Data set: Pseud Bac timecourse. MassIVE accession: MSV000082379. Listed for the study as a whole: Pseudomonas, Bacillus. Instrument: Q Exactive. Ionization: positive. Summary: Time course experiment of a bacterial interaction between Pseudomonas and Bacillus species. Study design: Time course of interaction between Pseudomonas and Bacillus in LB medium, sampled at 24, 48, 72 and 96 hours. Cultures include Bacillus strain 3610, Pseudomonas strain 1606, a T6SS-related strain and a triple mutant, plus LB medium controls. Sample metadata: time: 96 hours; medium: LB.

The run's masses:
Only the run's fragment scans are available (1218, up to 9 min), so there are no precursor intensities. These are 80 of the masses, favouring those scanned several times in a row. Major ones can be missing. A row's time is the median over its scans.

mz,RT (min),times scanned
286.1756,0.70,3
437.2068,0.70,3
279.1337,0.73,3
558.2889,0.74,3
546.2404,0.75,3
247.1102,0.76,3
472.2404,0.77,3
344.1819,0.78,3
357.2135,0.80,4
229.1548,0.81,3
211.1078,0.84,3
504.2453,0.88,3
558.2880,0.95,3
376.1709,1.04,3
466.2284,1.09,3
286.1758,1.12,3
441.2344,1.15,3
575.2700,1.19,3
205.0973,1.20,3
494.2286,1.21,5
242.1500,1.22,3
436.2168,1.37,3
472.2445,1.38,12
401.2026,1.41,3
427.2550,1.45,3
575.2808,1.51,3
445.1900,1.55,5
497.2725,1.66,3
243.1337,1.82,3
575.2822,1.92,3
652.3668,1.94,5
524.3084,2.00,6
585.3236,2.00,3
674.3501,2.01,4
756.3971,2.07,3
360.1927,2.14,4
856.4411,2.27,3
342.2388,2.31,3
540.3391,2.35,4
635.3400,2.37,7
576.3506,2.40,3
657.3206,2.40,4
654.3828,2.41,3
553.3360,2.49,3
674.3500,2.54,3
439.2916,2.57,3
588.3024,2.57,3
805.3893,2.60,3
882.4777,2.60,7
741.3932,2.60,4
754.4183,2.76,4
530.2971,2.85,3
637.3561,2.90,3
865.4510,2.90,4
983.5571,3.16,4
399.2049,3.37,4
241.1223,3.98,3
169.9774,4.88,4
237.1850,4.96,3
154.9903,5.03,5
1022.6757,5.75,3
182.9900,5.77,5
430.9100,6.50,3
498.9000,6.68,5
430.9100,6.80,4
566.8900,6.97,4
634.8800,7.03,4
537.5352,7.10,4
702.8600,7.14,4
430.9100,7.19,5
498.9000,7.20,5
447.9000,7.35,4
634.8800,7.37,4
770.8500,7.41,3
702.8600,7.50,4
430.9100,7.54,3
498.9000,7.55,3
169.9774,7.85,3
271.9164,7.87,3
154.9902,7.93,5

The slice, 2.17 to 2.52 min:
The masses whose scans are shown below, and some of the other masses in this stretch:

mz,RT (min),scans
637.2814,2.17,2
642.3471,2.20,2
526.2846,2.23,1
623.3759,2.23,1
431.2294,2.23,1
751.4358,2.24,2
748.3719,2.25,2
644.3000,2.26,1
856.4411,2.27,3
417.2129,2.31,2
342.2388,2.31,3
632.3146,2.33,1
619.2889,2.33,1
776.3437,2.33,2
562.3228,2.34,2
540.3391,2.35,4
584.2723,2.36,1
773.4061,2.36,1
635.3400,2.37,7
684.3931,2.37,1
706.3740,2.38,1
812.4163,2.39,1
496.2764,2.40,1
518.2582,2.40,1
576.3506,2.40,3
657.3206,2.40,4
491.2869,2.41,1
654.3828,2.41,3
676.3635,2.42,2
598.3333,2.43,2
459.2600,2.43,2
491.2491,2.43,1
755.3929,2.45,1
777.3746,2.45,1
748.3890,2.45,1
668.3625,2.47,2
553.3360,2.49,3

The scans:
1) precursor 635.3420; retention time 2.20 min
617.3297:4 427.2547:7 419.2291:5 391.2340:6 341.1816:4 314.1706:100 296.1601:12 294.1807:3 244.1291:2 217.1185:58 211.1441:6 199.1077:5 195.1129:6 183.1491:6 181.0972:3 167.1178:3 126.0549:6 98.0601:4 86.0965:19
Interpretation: Likely formula C30H46N6O9 ([M+H]+, ion C30H47N6O9+). Confidence 0.94.
Candidates for C30H46N6O9 [M+H]+, with the chance of each: CC(C)CC(NC(=O)C1CCCN1C(=O)C1CCC(=O)N1)C(=O)N1CCCC1C(=O)N1CCCC1C(=O)NC(C(=O)O)C(C)O (in silico) 13%; CCC(C)C(NC(=O)C1CCCN1C(=O)C1CCC(=O)N1)C(=O)N1CCCC1C(=O)N1CCCC1C(=O)NC(C(=O)O)C(C)O (in silico) 3%; something else 84%
Annotated peaks: 86.0965: C5H12N+; 98.0601: C5H8NO+; 126.0549: C6H8NO2+; 183.1491: C10H19N2O+; 195.1129: C10H15N2O2+; 199.1077: C9H15N2O3+; 211.1441: C11H19N2O2+; 217.1185: C9H17N2O4+; 296.1601: C14H22N3O4+; 314.1706: C14H24N3O5+; 427.2547: C20H35N4O6+

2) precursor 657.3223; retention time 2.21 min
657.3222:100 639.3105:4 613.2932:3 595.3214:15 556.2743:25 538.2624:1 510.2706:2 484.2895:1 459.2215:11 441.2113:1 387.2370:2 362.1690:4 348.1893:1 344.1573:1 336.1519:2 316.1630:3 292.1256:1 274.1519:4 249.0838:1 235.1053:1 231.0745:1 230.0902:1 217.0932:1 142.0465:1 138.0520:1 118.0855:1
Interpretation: Comes out with scan 1, and the two masses fit one molecule, C30H46N6O9, as [M+H]+ there and [M+Na]+ here. So this ion is probably C30H46N6NaO9+.
Candidates for C30H46N6O9 [M+Na]+, with the chance of each: CC(C)CC(NC(=O)C1CCCN1C(=O)C1CCC(=O)N1)C(=O)N1CCCC1C(=O)N1CCCC1C(=O)NC(C(=O)O)C(C)O (in silico) 13%; CCC(C)C(NC(=O)C1CCCN1C(=O)C1CCC(=O)N1)C(=O)N1CCCC1C(=O)N1CCCC1C(=O)NC(C(=O)O)C(C)O (in silico) 7%; something else 80%
Annotated peaks: 230.0902: C10H13N3NaO2+; 362.1690: C16H25N3NaO5+; 595.3214: C29H44N6NaO6+ (loss of CH2O3); 613.2932: C28H42N6NaO8+ (loss of C2H4O); 639.3105: C30H44N6NaO8+ (loss of H2O); 657.3222: C30H46N6NaO9+ (precursor)

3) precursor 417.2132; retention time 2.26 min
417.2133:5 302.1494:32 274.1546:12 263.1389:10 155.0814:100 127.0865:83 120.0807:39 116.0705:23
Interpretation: Likely formula C21H28N4O5 ([M+H]+, ion C21H29N4O5+). Confidence 0.99.
Candidates for C21H28N4O5 [M+H]+, with the chance of each: NCC(=O)N1CCCC1C(=O)NC(Cc1ccccc1)C(=O)N1CCCC1C(=O)O (in silico) 21%; something else 79%
Annotated peaks: 116.0705: C5H10NO2+; 120.0807: C8H10N+; 127.0865: C6H11N2O+; 155.0814: C7H11N2O2+; 263.1389: C14H19N2O3+; 274.1546: C15H20N3O2+; 302.1494: C16H20N3O3+; 417.2133: C21H29N4O5+ (precursor)

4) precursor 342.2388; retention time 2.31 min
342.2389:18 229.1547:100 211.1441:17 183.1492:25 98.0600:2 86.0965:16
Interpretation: [M+H]+, C17H31N3O4, CCC(C)C(N)C(=O)N1CCCC1C(=O)NC(C(=O)O)C(C)CC, diprotin A [level 2] Isomers are not excluded.
Annotated peaks: 86.0965: C5H12N+; 98.0600: C5H8NO+; 183.1492: C10H19N2O+; 211.1441: C11H19N2O2+; 229.1547: C11H21N2O3+; 342.2389: C17H32N3O4+ (precursor)

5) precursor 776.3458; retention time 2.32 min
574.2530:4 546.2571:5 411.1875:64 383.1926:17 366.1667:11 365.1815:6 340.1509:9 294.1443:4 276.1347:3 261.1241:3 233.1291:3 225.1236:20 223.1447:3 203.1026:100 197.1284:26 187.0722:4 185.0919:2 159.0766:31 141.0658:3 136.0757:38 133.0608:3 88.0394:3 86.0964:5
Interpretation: Likely formula C35H49N7O13 ([M+H]+, ion C35H50N7O13+). Confidence 0.92. Class: Polypeptides.
Candidates for C35H49N7O13 [M+H]+, with the chance of each: CC(C)CC(NC(=O)C1CCC(=O)N1)C(=O)NC(CC(=O)O)C(=O)NC(C)C(=O)NC(Cc1ccc(O)cc1)C(=O)N1CCCC1C(=O)NC(CO)C(=O)O (in silico) 10%; something else 90%
Annotated peaks: 86.0964: C5H12N+; 136.0757: C8H10NO+; 159.0766: C6H11N2O3+; 197.1284: C10H17N2O2+; 203.1026: C8H15N2O4+; 225.1236: C11H17N2O3+; 294.1443: C14H20N3O4+

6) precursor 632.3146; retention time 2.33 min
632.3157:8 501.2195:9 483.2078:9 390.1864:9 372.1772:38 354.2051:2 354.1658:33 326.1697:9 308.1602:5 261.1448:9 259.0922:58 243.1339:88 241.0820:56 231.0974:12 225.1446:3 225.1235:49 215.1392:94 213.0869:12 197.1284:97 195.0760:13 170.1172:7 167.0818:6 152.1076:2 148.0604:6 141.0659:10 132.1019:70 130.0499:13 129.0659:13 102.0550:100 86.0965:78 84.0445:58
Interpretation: Likely formula C27H45N5O12 ([M+H]+, ion C27H46N5O12+). Confidence 0.99. Class: Carboxylic acids and derivatives.
Annotated peaks: 84.0445: C4H6NO+; 86.0965: C5H12N+; 102.0550: C4H8NO2+; 129.0659: C5H9N2O2+; 130.0499: C5H8NO3+; 132.1019: C6H14NO2+; 141.0659: C6H9N2O2+; 148.0604: C5H10NO4+; 167.0818: C8H11N2O2+; 170.1172: C9H16NO2+; 195.0760: C9H11N2O3+; 197.1284: C10H17N2O2+; 213.0869: C9H13N2O4+; 215.1392: C10H19N2O3+; 225.1235: C11H17N2O3+; 231.0974: C9H15N2O5+; 241.0820: C10H13N2O5+; 243.1339: C11H19N2O4+; 259.0922: C10H15N2O6+; 261.1448: C11H21N2O5+; 308.1602: C15H22N3O4+; 326.1697: C15H24N3O5+; 354.1658: C16H24N3O6+; 372.1772: C16H26N3O7+; 390.1864: C16H28N3O8+; 483.2078: C21H31N4O9+; 501.2195: C21H33N4O10+; 632.3157: C27H46N5O12+ (precursor)

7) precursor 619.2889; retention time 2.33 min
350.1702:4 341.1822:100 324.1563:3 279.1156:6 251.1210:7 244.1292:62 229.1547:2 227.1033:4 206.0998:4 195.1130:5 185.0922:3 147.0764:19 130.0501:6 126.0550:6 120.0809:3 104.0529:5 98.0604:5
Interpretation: Likely formula C29H42N6O7S ([M+H]+, ion C29H43N6O7S+). Confidence 0.98. Class: Polypeptides.
Candidates for C29H42N6O7S [M+H]+, with the chance of each: CSCCC(N)C(=O)NC(Cc1ccccc1)C(=O)N1CCCC1C(=O)N1CCCC1C(=O)NC(CCC(N)=O)C(=O)O (in silico) 22%; something else 78%
Annotated peaks: 98.0604: C5H8NO+; 104.0529: C4H10NS+; 126.0550: C6H8NO2+; 130.0501: C5H8NO3+; 147.0764: C5H11N2O3+; 195.1130: C10H15N2O2+; 244.1292: C10H18N3O4+; 251.1210: C13H19N2OS+; 341.1822: C15H25N4O5+

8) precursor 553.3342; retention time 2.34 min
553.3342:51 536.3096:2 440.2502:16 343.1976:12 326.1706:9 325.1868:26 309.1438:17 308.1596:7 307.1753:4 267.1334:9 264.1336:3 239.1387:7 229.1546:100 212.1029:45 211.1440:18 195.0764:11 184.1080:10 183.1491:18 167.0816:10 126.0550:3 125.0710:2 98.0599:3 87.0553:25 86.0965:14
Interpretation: Likely formula C26H44N6O7 ([M+H]+, ion C26H45N6O7+). Confidence 0.98.
Annotated peaks: 86.0965: C5H12N+; 87.0553: C3H7N2O+; 167.0816: C8H11N2O2+; 183.1491: C10H19N2O+; 184.1080: C8H14N3O2+; 195.0764: C9H11N2O3+; 211.1440: C11H19N2O2+; 212.1029: C9H14N3O3+; 229.1546: C11H21N2O3+; 239.1387: C12H19N2O3+; 267.1334: C13H19N2O4+; 308.1596: C15H22N3O4+; 309.1438: C15H21N2O5+; 325.1868: C15H25N4O4+; 326.1706: C15H24N3O5+; 343.1976: C15H27N4O5+; 440.2502: C20H34N5O6+; 553.3342: C26H45N6O7+ (precursor)

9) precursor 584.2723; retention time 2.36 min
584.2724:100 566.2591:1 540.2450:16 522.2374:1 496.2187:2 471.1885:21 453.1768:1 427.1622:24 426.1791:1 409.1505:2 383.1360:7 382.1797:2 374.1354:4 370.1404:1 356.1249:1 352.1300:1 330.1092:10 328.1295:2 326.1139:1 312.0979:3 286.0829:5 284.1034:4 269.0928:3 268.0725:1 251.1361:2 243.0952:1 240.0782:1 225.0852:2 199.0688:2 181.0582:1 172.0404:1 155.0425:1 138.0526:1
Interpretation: Likely formula C24H43N5O8S ([M+Na]+, ion C24H43N5NaO8S+). Confidence 0.99.
Annotated peaks: 155.0425: C4H8N2NaO3+; 172.0404: C5H11NNaO2S+; 181.0582: C6H10N2NaO3+; 199.0688: C6H12N2NaO4+; 225.0852: C8H14N2NaO4+; 383.1360: C14H24N4NaO5S+; 409.1505: C16H26N4NaO5S+; 427.1622: C16H28N4NaO6S+; 453.1768: C18H30N4NaO6S+; 471.1885: C18H32N4NaO7S+; 496.2187: C20H35N5NaO6S+ (loss of C4H8O2); 540.2450: C22H39N5NaO7S+ (loss of C2H4O); 584.2724: C24H43N5NaO8S+ (precursor)

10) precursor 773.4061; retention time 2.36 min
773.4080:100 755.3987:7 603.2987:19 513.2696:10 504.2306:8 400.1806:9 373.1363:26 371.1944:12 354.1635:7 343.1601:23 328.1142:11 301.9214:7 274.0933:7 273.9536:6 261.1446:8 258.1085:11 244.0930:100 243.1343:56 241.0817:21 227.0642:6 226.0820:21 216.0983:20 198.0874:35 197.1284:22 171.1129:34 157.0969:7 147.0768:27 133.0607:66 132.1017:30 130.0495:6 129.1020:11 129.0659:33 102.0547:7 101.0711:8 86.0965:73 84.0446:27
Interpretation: Likely formula C33H56N8O13 ([M+H]+, ion C33H57N8O13+). Confidence 0.93.
Annotated peaks: 84.0446: C4H6NO+; 86.0965: C5H12N+; 101.0711: C4H9N2O+; 102.0547: C4H8NO2+; 129.0659: C5H9N2O2+; 129.1020: C6H13N2O+; 130.0495: C5H8NO3+; 132.1017: C6H14NO2+; 133.0607: C4H9N2O3+; 147.0768: C5H11N2O3+; 157.0969: C7H13N2O2+; 171.1129: C8H15N2O2+; 197.1284: C10H17N2O2+; 198.0874: C8H12N3O3+; 226.0820: C9H12N3O4+; 241.0817: C10H13N2O5+; 244.0930: C9H14N3O5+; 258.1085: C10H16N3O5+; 261.1446: C11H21N2O5+; 504.2306: C20H34N5O10+; 513.2696: C26H41O10+; 773.4080: C33H57N8O13+ (precursor)

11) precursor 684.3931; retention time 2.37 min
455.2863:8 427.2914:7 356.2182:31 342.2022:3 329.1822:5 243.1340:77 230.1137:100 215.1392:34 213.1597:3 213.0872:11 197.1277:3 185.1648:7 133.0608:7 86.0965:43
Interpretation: Likely formula C31H53N7O10 ([M+H]+, ion C31H54N7O10+). Confidence 0.97. Class: Carboxylic acids and derivatives.
Annotated peaks: 86.0965: C5H12N+; 133.0608: C4H9N2O3+; 185.1648: C10H21N2O+; 213.0872: C9H13N2O4+; 215.1392: C10H19N2O3+; 230.1137: C9H16N3O4+; 243.1340: C11H19N2O4+

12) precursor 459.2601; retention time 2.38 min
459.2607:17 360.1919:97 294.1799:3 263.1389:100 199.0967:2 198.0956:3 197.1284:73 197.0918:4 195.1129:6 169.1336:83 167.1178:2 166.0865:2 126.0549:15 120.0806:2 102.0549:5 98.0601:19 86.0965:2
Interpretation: Likely formula C24H34N4O5 ([M+H]+, ion C24H35N4O5+). Confidence 1.00. Class: Polypeptides.
Candidates for C24H34N4O5 [M+H]+, with the chance of each: CC(C)C(N)C(=O)N1CCCC1C(=O)N1CCCC1C(=O)NC(Cc1ccccc1)C(=O)O (in silico) 21%; something else 79%
Annotated peaks: 98.0601: C5H8NO+; 102.0549: C4H8NO2+; 126.0549: C6H8NO2+; 169.1336: C9H17N2O+; 195.1129: C10H15N2O2+; 197.0918: C9H13N2O3+; 197.1284: C10H17N2O2+; 263.1389: C14H19N2O3+; 360.1919: C19H26N3O4+ (loss of C5H9NO); 459.2607: C24H35N4O5+ (precursor)

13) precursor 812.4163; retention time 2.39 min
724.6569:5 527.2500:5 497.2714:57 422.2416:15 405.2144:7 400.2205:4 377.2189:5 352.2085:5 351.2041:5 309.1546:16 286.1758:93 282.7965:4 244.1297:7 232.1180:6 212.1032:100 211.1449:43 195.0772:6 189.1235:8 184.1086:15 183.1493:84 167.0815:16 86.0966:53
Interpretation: Composition C35H58N9O13+; not identified further. Confidence 0.94.
Annotated peaks: 86.0966: C5H12N+; 167.0815: C8H11N2O2+; 183.1493: C10H19N2O+; 184.1086: C8H14N3O2+; 189.1235: C8H17N2O3+; 195.0772: C9H11N2O3+; 211.1449: C11H19N2O2+; 212.1032: C9H14N3O3+; 232.1180: C10H18NO5+; 286.1758: C13H24N3O4+

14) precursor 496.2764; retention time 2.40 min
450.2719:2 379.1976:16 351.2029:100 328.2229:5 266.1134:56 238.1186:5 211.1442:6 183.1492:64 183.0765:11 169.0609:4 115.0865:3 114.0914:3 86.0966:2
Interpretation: Likely formula C23H37N5O7 ([M+H]+, ion C23H38N5O7+). Confidence 0.98.
Candidates for C23H37N5O7 [M+H]+, with the chance of each: CCC(C)C(NC(=O)C1CCCN1C(=O)CNC(=O)C1CCC(=O)N1)C(=O)NC(C(=O)O)C(C)C (in silico) 15%; CC(C)CC(NC(=O)C1CCCN1C(=O)CNC(=O)C1CCC(=O)N1)C(=O)NC(C(=O)O)C(C)C (in silico) 4%; something else 81%
Annotated peaks: 183.0765: C8H11N2O3+; 183.1492: C10H19N2O+; 211.1442: C11H19N2O2+; 238.1186: C11H16N3O3+; 266.1134: C12H16N3O4+; 328.2229: C16H30N3O4+; 351.2029: C17H27N4O4+; 379.1976: C18H27N4O5+

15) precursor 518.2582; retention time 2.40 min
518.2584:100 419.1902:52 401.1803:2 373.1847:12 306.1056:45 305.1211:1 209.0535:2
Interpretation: Appears at about the same time as scan 14, and the two masses fit one molecule, C23H37N5O7, as [M+H]+ there and [M+Na]+ here. The ion is then C23H37N5NaO7+.
Candidates for C23H37N5O7 [M+Na]+, with the chance of each: CCC(C)C(NC(=O)C1CCCN1C(=O)CNC(=O)C1CCC(=O)N1)C(=O)NC(C(=O)O)C(C)C (in silico) 15%; CC(C)CC(NC(=O)C1CCCN1C(=O)CNC(=O)C1CCC(=O)N1)C(=O)NC(C(=O)O)C(C)C (in silico) 7%; something else 78%
Annotated peaks: 209.0535: C7H10N2NaO4+; 373.1847: C17H26N4NaO4+; 419.1902: C18H28N4NaO6+ (loss of C5H9NO); 518.2584: C23H37N5NaO7+ (precursor)

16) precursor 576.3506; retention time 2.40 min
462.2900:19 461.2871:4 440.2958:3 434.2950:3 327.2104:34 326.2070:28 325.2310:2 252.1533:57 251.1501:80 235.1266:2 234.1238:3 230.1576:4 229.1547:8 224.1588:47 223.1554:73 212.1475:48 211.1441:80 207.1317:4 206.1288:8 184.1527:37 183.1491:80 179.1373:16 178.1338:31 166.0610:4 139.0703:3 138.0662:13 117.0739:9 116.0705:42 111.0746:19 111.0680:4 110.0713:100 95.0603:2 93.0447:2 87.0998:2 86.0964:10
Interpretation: Likely formula C28H45N7O6 ([M+H]+, ion C28H46N7O6+). Confidence 0.98.
Candidates for C28H45N7O6 [M+H]+, with the chance of each: CC(C)CC(NC(=O)C1CCCN1C(=O)C(CC(C)C)NC(=O)C(N)Cc1cnc[nH]1)C(=O)N1CCCC1C(=O)O 13%; CCC(C)C(NC(=O)C1CCCN1C(=O)C(NC(=O)C(N)Cc1cnc[nH]1)C(C)CC)C(=O)N1CCCC1C(=O)O (in silico) 4%; CCC(C)C(NC(=O)C(N)Cc1cnc[nH]1)C(=O)N1CCCC1C(=O)NC(CC(C)C)C(=O)N1CCCC1C(=O)O (in silico) 3%; something else 80%
Annotated peaks: 86.0964: C5H12N+; 110.0713: C5H8N3+; 116.0705: C5H10NO2+; 138.0662: C6H8N3O+; 166.0610: C7H8N3O2+; 178.1338: C10H16N3+; 183.1491: C10H19N2O+; 206.1288: C11H16N3O+; 211.1441: C11H19N2O2+; 223.1554: C11H19N4O+; 229.1547: C11H21N2O3+; 326.2070: C16H28N3O4+; 461.2871: C23H37N6O4+

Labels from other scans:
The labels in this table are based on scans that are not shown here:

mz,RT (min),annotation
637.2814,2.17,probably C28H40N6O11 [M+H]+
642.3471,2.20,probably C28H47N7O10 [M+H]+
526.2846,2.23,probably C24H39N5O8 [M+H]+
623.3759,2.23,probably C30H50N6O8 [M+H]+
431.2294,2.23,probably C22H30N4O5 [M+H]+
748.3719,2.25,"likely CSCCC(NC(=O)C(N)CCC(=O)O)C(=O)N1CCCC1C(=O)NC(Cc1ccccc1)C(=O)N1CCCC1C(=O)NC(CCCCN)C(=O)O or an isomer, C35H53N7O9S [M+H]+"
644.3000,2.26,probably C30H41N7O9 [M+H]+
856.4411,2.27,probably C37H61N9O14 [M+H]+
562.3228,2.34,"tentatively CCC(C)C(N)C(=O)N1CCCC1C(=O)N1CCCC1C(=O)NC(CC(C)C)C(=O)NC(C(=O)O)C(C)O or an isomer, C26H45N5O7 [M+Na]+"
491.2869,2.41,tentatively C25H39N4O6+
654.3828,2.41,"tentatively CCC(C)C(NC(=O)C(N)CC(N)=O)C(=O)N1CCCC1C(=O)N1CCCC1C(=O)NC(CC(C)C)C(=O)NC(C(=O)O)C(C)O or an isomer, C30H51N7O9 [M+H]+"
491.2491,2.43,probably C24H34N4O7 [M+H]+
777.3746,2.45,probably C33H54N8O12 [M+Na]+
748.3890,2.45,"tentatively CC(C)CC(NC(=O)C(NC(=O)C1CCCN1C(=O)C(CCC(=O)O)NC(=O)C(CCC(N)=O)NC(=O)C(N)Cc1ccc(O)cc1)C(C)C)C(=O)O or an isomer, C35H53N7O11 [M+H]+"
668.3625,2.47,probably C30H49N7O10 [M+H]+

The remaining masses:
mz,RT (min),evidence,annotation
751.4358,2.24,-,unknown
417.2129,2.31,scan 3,probably C21H28N4O5 [M+H]+
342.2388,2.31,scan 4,"putatively diprotin A or an isomer, C17H31N3O4 [M+H]+"
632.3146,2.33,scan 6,probably C27H45N5O12 [M+H]+
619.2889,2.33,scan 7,probably C29H42N6O7S [M+H]+
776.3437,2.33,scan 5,probably C35H49N7O13 [M+H]+
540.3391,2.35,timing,probably [M+H]+ of the molecule that gives 562.3228 (C26H45N5O7)
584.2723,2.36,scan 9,probably C24H43N5O8S [M+Na]+
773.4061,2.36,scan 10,probably C33H56N8O13 [M+H]+
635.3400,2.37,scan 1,probably C30H46N6O9 [M+H]+
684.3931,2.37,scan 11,probably C31H53N7O10 [M+H]+
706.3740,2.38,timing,probably [M+Na]+ of the molecule that gives 684.3931 (C31H53N7O10)
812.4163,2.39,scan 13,C35H58N9O13+
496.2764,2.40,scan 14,probably C23H37N5O7 [M+H]+
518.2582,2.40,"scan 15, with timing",probably [M+Na]+ of the molecule that gives 496.2764 (C23H37N5O7)
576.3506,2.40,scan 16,probably C28H45N7O6 [M+H]+
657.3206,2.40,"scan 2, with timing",probably [M+Na]+ of the molecule that gives 635.3400 (C30H46N6O9)
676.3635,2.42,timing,probably [M+Na]+ of the molecule that gives 654.3828 (C30H51N7O9)
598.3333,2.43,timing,probably [M+Na]+ of the molecule that gives 576.3506 (C28H45N7O6)
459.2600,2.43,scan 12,probably C24H34N4O5 [M+H]+
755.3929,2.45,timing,probably [M+H]+ of the molecule that gives 777.3746 (C33H54N8O12)
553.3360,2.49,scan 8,probably C26H44N6O7 [M+H]+

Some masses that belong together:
- At 2.34 min, 2 masses probably come from one molecule, tentatively CCC(C)C(N)C(=O)N1CCCC1C(=O)N1CCCC1C(=O)NC(CC(C)C)C(=O)NC(C(=O)O)C(C)O or an isomer (C26H45N5O7): 562.3228 [M+Na]+ and 540.3391 [M+H]+.
- At 2.37 min, 2 masses probably come from one molecule, C30H46N6O9: 635.3400 [M+H]+ and 657.3206 [M+Na]+.
- At 2.37 min, 2 masses probably come from one molecule, C31H53N7O10: 684.3931 [M+H]+ and 706.3740 [M+Na]+.
- At 2.40 min, 2 masses probably come from one molecule, C23H37N5O7: 496.2764 [M+H]+ and 518.2582 [M+Na]+.
- At 2.40 min, 2 masses probably come from one molecule, C28H45N7O6: 576.3506 [M+H]+ and 598.3333 [M+Na]+.
- At 2.41 min, 2 masses probably come from one molecule, tentatively CCC(C)C(NC(=O)C(N)CC(N)=O)C(=O)N1CCCC1C(=O)N1CCCC1C(=O)NC(CC(C)C)C(=O)NC(C(=O)O)C(C)O or an isomer (C30H51N7O9): 654.3828 [M+H]+ and 676.3635 [M+Na]+.
- At 2.45 min, 2 masses probably come from one molecule, C33H54N8O12: 777.3746 [M+Na]+ and 755.3929 [M+H]+.